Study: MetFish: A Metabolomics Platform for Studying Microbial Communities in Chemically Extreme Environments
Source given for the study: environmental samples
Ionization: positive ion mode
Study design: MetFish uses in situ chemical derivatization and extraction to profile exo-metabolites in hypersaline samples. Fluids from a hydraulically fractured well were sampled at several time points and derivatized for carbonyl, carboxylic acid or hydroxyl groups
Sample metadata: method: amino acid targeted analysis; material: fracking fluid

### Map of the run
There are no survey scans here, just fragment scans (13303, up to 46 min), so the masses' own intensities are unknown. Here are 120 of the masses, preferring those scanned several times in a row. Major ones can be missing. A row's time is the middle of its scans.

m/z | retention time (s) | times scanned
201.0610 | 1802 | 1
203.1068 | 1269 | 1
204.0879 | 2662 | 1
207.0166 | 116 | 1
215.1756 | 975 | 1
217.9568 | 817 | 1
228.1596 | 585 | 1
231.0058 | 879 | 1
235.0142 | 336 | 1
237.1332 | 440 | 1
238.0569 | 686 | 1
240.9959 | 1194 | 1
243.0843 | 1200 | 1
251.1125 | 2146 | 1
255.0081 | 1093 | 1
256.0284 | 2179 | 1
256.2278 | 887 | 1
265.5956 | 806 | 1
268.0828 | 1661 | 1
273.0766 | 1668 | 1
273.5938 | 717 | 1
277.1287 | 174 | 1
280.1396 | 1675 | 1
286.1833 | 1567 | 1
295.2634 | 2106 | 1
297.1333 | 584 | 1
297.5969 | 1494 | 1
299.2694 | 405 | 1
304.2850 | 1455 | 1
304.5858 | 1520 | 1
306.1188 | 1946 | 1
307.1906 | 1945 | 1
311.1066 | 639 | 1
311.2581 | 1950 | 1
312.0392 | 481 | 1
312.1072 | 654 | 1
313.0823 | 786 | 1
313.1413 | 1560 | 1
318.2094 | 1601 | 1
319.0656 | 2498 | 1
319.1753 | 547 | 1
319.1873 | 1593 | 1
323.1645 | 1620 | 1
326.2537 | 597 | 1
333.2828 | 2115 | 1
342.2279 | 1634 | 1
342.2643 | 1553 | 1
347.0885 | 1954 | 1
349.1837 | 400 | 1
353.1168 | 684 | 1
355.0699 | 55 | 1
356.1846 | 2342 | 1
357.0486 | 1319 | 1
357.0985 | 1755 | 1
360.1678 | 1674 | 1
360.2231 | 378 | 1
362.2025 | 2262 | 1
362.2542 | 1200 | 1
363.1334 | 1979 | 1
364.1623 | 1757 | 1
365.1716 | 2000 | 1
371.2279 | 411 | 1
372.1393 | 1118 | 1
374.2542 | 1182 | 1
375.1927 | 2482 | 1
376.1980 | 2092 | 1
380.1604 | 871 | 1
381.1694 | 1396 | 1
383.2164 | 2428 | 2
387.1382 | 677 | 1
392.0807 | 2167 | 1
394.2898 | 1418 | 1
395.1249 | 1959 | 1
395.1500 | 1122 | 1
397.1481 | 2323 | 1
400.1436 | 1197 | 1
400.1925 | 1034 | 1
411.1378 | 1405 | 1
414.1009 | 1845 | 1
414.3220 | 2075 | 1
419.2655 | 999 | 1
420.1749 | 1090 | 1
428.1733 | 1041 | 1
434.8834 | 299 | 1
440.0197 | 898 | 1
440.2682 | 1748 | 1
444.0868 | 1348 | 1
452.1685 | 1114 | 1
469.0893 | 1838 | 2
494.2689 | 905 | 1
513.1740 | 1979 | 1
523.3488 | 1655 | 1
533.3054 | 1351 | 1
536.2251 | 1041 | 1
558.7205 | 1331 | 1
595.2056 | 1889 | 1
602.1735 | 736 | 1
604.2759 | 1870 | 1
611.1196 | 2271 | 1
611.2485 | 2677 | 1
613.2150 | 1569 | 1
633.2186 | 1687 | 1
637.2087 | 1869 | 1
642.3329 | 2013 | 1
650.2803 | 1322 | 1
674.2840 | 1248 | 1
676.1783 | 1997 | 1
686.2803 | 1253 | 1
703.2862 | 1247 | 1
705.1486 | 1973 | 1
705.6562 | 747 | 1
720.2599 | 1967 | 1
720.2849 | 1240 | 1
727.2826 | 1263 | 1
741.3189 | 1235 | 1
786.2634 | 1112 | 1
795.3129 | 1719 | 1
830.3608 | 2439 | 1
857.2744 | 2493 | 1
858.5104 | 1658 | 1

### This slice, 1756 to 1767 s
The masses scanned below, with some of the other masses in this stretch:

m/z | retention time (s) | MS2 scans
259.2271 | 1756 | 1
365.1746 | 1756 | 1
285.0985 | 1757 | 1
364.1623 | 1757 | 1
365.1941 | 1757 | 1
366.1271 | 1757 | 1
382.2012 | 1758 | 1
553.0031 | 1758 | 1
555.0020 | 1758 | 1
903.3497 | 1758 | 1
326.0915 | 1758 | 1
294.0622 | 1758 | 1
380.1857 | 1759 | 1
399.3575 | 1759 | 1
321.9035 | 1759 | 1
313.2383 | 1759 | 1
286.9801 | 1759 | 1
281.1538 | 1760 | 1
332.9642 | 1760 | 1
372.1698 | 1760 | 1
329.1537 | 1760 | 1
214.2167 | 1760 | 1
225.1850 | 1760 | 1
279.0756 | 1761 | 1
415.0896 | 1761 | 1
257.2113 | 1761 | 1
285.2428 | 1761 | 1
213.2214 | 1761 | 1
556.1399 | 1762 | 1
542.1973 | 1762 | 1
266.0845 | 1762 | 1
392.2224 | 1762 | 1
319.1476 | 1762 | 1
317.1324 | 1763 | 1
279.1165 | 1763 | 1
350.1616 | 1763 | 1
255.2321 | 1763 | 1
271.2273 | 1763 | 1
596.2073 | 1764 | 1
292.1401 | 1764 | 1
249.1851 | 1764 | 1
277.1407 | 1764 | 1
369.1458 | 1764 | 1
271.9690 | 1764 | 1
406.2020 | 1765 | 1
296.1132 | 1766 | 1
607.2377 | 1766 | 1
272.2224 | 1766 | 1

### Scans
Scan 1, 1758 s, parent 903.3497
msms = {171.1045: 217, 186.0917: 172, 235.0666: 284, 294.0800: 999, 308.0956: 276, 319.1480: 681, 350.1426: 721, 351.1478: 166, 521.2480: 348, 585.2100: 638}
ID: No formula scored well. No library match.

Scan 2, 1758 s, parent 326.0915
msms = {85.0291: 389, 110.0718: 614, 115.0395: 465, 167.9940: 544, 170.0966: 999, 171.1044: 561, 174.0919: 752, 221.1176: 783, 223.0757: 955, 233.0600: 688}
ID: Low-mass fragments fit 115.0395 C5H7O3+, 110.0718 C5H8N3+, 85.0291 C4H5O2+. Possible markers: 110.0718 (histidine immonium). No formula scored well. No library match.

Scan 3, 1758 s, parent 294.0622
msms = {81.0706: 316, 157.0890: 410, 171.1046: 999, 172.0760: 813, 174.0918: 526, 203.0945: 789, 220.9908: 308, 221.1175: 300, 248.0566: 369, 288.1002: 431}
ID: Precursor loses CH2O2 to 248.0566. Ranked ion formulas (unconfirmed): C14H16NO2S2+ 0.76. The first would be C14H15NO2S2 as [M+H]+. If C14H16NO2S2+: assigned product ions: 248.0566 C13H14NS2+, 172.0760 C11H10NO+, 81.0706 C6H9+. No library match.

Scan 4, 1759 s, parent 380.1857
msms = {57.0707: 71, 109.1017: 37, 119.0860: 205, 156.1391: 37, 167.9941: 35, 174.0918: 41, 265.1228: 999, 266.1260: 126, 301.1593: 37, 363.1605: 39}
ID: Ranked ion formulas (unconfirmed): C15H30N3O6S+ 0.52. The first would be C15H29N3O6S as [M+H]+. If C15H30N3O6S+: assigned ions: 265.1228 C10H21N2O4S+, 119.0860 C9H11+, 57.0707 C4H9+. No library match.

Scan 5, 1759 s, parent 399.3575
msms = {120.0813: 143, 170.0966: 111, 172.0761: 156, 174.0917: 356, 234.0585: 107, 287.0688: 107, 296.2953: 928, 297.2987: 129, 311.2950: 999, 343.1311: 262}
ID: Likely formula C23H46N2O3 ([M+H]+, ion C23H47N2O3+). Estimated probability 0.77.
Assigned peaks: 120.0813: C8H10N+; 296.2953: C19H38NO+; 311.2950: C20H39O2+ (C3H8N2O lost)

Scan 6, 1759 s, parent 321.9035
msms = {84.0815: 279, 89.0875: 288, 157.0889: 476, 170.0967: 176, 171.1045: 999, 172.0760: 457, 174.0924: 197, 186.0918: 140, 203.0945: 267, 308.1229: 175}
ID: Low-mass fragments fit 84.0815 C5H10N+. Possible markers: 84.0815 (lysine or pipecolate immonium). No formula scored well. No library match.

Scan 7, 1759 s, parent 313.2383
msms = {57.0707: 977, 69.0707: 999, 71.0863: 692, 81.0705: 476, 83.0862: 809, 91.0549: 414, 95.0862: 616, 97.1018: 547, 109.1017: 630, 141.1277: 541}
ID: Low-mass fragments fit 109.1017 C8H13+, 97.1018 C7H13+, 95.0862 C7H11+, 91.0549 C7H7+, 83.0862 C6H11+, 81.0705 C6H9+, 71.0863 C5H11+, 69.0707 C5H9+, 57.0707 C4H9+. Possible markers: 91.0549 (benzyl or tropylium). No formula scored well. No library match.

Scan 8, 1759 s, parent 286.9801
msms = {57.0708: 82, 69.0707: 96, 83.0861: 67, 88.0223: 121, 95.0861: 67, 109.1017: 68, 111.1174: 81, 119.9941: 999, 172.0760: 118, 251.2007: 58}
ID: Low-mass fragments fit 83.0861 C6H11+, 69.0707 C5H9+, 57.0708 C4H9+. No formula scored well. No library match.

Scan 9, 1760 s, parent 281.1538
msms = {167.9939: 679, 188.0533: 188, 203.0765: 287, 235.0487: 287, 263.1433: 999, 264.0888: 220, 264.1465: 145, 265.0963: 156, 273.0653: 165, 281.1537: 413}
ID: Ion formula probably C19H21O2+. Much of the strong signal is not assigned to this ion.

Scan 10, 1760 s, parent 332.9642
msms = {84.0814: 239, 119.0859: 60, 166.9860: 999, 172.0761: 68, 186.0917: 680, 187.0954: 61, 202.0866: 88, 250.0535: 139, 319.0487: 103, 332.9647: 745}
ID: The ion at 166.9860 would be the monomer if this is a proton-bound dimer. Low-mass fragments fit 119.0859 C9H11+, 84.0814 C5H10N+. Possible markers: 84.0814 (lysine or pipecolate immonium). No formula scored well. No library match.

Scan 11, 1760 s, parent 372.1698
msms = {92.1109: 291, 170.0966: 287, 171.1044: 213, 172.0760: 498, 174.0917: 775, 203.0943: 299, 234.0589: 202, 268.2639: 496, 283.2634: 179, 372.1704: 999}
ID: No formula scored well. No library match.

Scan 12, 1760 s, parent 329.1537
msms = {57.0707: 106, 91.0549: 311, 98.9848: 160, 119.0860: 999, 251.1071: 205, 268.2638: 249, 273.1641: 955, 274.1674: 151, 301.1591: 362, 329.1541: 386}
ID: Precursor loses CO to 301.1591, C6H6 to 251.1071. Ranked ion formulas (unconfirmed): C23H21O2+ 0.61; C15H25N2O4S+ 0.39. The first would be C23H20O2 as [M+H]+. If C23H21O2+: fragment formulas: 301.1591 C22H21O+, 273.1641 C21H21+, 251.1071 C17H15O2+, 119.0860 C9H11+, 91.0549 C7H7+, 57.0707 C4H9+. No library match.

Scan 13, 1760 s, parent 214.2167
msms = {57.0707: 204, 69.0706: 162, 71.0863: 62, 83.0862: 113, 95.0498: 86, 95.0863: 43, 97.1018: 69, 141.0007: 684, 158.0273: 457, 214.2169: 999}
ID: Ion formula probably C13H28NO+. This spectrum alone may not be enough to confirm it.

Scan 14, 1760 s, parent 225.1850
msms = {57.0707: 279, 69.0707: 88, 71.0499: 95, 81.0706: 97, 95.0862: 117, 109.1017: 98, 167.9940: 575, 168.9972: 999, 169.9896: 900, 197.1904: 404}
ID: Ion formula probably C14H25O2+.

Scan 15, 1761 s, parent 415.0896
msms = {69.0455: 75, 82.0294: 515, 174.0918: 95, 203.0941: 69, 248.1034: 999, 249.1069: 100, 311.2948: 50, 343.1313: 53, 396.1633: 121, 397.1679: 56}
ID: Low-mass fragments fit 82.0294 C4H4NO+, 69.0455 C3H5N2+. Ranked ion formulas (unconfirmed): C19H19N4O3S2+ 0.32. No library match.

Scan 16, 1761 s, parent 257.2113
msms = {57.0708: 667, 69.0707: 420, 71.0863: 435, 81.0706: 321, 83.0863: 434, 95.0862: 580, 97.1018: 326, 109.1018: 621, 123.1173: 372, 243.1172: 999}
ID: Likely formula C15H28O3 ([M+H]+, ion C15H29O3+). Estimated probability 0.71.
Assigned peaks: 57.0708: C4H9+; 69.0707: C5H9+; 71.0863: C5H11+; 81.0706: C6H9+; 83.0863: C6H11+; 95.0862: C7H11+; 97.1018: C7H13+; 109.1018: C8H13+; 123.1173: C9H15+

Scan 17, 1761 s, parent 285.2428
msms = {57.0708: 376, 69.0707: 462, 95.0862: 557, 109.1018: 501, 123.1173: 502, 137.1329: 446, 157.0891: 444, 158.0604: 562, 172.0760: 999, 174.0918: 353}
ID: Ion formula C17H33O3+; adduct and structure open. Estimated probability 0.98.
Assigned peaks: 57.0708: C4H9+; 69.0707: C5H9+; 95.0862: C7H11+; 109.1018: C8H13+; 123.1173: C9H15+; 137.1329: C10H17+

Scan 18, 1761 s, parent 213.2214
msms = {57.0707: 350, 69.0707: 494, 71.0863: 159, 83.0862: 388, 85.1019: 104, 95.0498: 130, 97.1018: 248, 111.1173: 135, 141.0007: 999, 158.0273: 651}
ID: Likely formula C14H28O ([M+H]+, ion C14H29O+). Estimated probability 0.79.
Assigned peaks: 57.0707: C4H9+; 69.0707: C5H9+; 71.0863: C5H11+; 83.0862: C6H11+; 85.1019: C6H13+; 97.1018: C7H13+; 111.1173: C8H15+

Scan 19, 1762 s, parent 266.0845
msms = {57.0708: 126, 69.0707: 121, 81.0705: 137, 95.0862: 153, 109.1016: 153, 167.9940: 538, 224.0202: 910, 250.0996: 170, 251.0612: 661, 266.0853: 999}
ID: Ion formula probably C13H16NO3S+. This spectrum alone may not be enough to confirm it.

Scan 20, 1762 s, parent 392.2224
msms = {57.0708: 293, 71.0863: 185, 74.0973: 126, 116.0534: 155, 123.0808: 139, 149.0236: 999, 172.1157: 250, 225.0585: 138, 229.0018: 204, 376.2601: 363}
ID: Ion formula probably C25H30NO3+. Estimated probability 0.80.
Assigned peaks: 57.0708: C4H9+; 71.0863: C5H11+; 74.0973: C4H12N+; 123.0808: C8H11O+; 149.0236: C8H5O3+

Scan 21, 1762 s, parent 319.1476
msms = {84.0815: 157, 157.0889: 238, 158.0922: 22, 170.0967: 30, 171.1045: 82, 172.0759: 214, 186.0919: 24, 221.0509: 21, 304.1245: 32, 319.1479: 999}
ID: [M+H]+ of C17H22N2O2S, probably N,N-dimethyl-5-piperidin-1-ylsulfonylnaphthalen-1-amine, CN(C)c1cccc2c(S(=O)(=O)N3CCCCC3)cccc12. Estimated probability 0.74. Likely class: Naphthalenes.
Assigned peaks: 84.0815: C5H10N+ tetrahydropyridinium (piperidine type); 157.0889: C11H11N+•; 172.0759: C11H10NO+; 186.0919: C12H12NO+; 304.1245: C16H20N2O2S+•; 319.1479: precursor
Ranked candidates for C17H22N2O2S [M+H]+: N,N-dimethyl-5-piperidin-1-ylsulfonylnaphthalen-1-amine, CN(C)c1cccc2c(S(=O)(=O)N3CCCCC3)cccc12, p=0.74; none of these, p=0.26

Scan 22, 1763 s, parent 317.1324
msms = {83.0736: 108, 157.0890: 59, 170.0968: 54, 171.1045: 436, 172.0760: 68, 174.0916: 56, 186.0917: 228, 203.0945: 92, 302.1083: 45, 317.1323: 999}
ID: Likely formula C17H20N2O2S ([M+H]+, ion C17H21N2O2S+). Estimated probability 0.82. Likely class: Naphthalenes.
Assigned peaks: 157.0890: C11H11N+•; 172.0760: C11H10NO+; 186.0917: C12H12NO+; 203.0945: C12H13NO2+•; 317.1323: precursor

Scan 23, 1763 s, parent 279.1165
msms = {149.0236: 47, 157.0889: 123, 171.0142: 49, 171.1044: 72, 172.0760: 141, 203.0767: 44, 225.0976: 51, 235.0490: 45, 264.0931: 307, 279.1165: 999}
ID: Likely formula C14H18N2O2S ([M+H]+, ion C14H19N2O2S+). Estimated probability 0.95. Likely class: Naphthalenes.
Assigned peaks: 157.0889: C11H11N+•; 172.0760: C11H10NO+; 203.0767: C12H13NS+•; 264.0931: C13H16N2O2S+•; 279.1165: precursor
Ranked candidates for C14H18N2O2S [M+H]+: 5-(dimethylamino)-N,N-dimethylnaphthalene-1-sulfonamide, CN(C)c1cccc2c(S(=O)(=O)N(C)C)cccc12, p=0.21; 5-(dimethylamino)-N-ethylnaphthalene-1-sulfonamide, CCNS(=O)(=O)c1cccc2c(N(C)C)cccc12, p=0.17; none of these, p=0.62

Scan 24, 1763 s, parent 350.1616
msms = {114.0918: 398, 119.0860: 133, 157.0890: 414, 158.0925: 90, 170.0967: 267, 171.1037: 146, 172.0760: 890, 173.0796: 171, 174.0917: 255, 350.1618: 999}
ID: Low-mass fragments fit 119.0860 C9H11+, 114.0918 C6H12NO+. No formula scored well. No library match.

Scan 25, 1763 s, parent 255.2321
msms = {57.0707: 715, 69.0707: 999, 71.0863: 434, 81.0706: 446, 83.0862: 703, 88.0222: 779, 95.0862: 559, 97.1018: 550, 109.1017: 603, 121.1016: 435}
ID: Ion formula C16H31O2+; adduct and structure open. Estimated probability 1.00. Likely class: Fatty Acyls.
Assigned peaks: 57.0707: C4H9+; 69.0707: C5H9+; 71.0863: C5H11+; 81.0706: C6H9+; 83.0862: C6H11+; 95.0862: C7H11+; 97.1018: C7H13+; 109.1017: C8H13+; 121.1016: C9H13+

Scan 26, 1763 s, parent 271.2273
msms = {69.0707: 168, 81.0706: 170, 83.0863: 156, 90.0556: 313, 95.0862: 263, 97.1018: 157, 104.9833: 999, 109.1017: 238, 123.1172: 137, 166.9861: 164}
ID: Ion formula probably C16H31O3+.

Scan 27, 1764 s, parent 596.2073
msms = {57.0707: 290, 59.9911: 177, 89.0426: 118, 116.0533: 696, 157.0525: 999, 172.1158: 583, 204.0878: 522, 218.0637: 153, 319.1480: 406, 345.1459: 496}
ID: Ion formula probably C30H34N3O8S+. Estimated probability 0.57.
Assigned peaks: 57.0707: C4H9+; 59.9911: CH2NS+; 89.0426: C4H9S+; 116.0533: C5H10NS+; 157.0525: C10H7NO+•; 172.1158: C9H18NS+; 204.0878: C8H14NO5+; 319.1480: C17H23N2O2S+; 345.1459: C18H21N2O5+

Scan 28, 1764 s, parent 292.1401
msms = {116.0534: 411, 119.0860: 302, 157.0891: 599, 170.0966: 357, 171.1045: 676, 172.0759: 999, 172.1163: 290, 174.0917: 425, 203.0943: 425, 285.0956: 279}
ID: Ion formula C13H26NO2S2+; adduct and structure open. A better scan would help confirm this.

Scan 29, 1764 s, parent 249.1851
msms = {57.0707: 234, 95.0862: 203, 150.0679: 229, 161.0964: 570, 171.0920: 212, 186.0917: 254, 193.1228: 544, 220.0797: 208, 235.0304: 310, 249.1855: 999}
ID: Likely formula C16H24O2 ([M+H]+, ion C16H25O2+). Estimated probability 0.85.
Assigned peaks: 57.0707: C4H9+; 95.0862: C7H11+; 150.0679: C9H10O2+•; 161.0964: C11H13O+ (C5H12O lost); 193.1228: C12H17O2+ (C4H8 lost); 249.1855: precursor

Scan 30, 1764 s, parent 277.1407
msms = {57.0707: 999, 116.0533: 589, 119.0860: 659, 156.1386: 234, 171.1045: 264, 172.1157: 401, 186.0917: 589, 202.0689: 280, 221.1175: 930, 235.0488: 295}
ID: Low-mass fragments fit 119.0860 C9H11+, 57.0707 C4H9+. No formula scored well. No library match.

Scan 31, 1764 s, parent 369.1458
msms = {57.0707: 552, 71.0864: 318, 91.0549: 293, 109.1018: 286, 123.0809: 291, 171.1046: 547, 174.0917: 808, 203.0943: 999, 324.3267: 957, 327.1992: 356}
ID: Low-mass fragments fit 123.0809 C8H11O+, 109.1018 C8H13+, 91.0549 C7H7+, 71.0864 C5H11+, 57.0707 C4H9+. Possible markers: 91.0549 (benzyl or tropylium). No formula scored well. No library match.

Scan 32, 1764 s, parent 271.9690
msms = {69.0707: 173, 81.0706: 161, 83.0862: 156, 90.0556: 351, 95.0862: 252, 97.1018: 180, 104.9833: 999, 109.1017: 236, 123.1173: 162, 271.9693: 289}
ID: Low-mass fragments fit 69.0707 C5H9+. No formula scored well. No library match.

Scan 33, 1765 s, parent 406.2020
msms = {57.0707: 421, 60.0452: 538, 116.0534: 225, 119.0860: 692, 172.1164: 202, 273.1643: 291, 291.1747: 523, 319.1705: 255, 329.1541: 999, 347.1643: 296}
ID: Ranked ion formulas (unconfirmed): C25H28NO4+ 0.75. If C25H28NO4+: peaks explained: 329.1541 C23H21O2+, 319.1705 C22H23O2+, 291.1747 C21H23O+, 273.1643 C21H21+, 119.0860 C9H11+, 60.0452 C2H6NO+, 57.0707 C4H9+. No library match.

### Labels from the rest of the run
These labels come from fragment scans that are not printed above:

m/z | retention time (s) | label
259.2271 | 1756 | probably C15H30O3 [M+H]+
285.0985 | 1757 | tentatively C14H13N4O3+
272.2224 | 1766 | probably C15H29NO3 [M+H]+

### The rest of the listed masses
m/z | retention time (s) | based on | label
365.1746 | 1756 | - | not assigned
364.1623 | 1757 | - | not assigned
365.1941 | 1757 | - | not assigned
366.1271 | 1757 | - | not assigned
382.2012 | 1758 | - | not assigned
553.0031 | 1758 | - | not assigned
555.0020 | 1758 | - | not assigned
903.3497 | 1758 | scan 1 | not assigned
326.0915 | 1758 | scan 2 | not assigned
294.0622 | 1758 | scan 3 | not assigned
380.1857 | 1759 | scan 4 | not assigned
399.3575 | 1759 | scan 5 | probably C23H46N2O3 [M+H]+
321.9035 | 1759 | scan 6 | not assigned
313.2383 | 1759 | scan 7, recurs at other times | not assigned (perhaps background, or a peak's tail)
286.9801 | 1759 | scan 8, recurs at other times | not assigned (perhaps background, or a peak's tail)
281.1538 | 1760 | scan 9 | tentatively C19H21O2+ (the spectrum may be mixed)
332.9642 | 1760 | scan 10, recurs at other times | not assigned (perhaps background, or a peak's tail)
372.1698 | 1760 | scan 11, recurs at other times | not assigned (perhaps background, or a peak's tail)
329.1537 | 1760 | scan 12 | not assigned
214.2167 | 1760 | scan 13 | tentatively C13H28NO+
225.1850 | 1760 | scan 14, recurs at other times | tentatively C14H25O2+ (perhaps background, or a peak's tail)
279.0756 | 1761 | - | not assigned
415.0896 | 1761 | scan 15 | not assigned
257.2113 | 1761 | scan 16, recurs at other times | probably C15H28O3 [M+H]+ (perhaps background, or a peak's tail)
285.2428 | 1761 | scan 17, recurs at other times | C17H33O3+ (perhaps background, or a peak's tail)
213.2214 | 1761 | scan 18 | probably C14H28O [M+H]+
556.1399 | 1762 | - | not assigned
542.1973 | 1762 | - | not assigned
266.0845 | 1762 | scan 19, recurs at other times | tentatively C13H16NO3S+ (perhaps background, or a peak's tail)
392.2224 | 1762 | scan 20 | tentatively C25H30NO3+
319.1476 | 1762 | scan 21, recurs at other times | likely N,N-dimethyl-5-piperidin-1-ylsulfonylnaphthalen-1-amine, C17H22N2O2S [M+H]+ (perhaps background, or a peak's tail)
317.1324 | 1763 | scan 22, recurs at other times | probably C17H20N2O2S [M+H]+ (perhaps background, or a peak's tail)
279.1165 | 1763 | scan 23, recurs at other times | probably C14H18N2O2S [M+H]+ (perhaps background, or a peak's tail)
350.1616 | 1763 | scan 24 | not assigned
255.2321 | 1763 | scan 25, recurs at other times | C16H31O2+ (perhaps background, or a peak's tail)
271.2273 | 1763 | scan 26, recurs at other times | tentatively C16H31O3+ (perhaps background, or a peak's tail)
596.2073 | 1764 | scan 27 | tentatively C30H34N3O8S+
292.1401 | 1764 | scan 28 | probably C13H26NO2S2+
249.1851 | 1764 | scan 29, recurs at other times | probably C16H24O2 [M+H]+ (perhaps background, or a peak's tail)
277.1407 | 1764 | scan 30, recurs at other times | not assigned (perhaps background, or a peak's tail)
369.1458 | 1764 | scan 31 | not assigned
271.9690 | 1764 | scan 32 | not assigned
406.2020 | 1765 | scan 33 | not assigned
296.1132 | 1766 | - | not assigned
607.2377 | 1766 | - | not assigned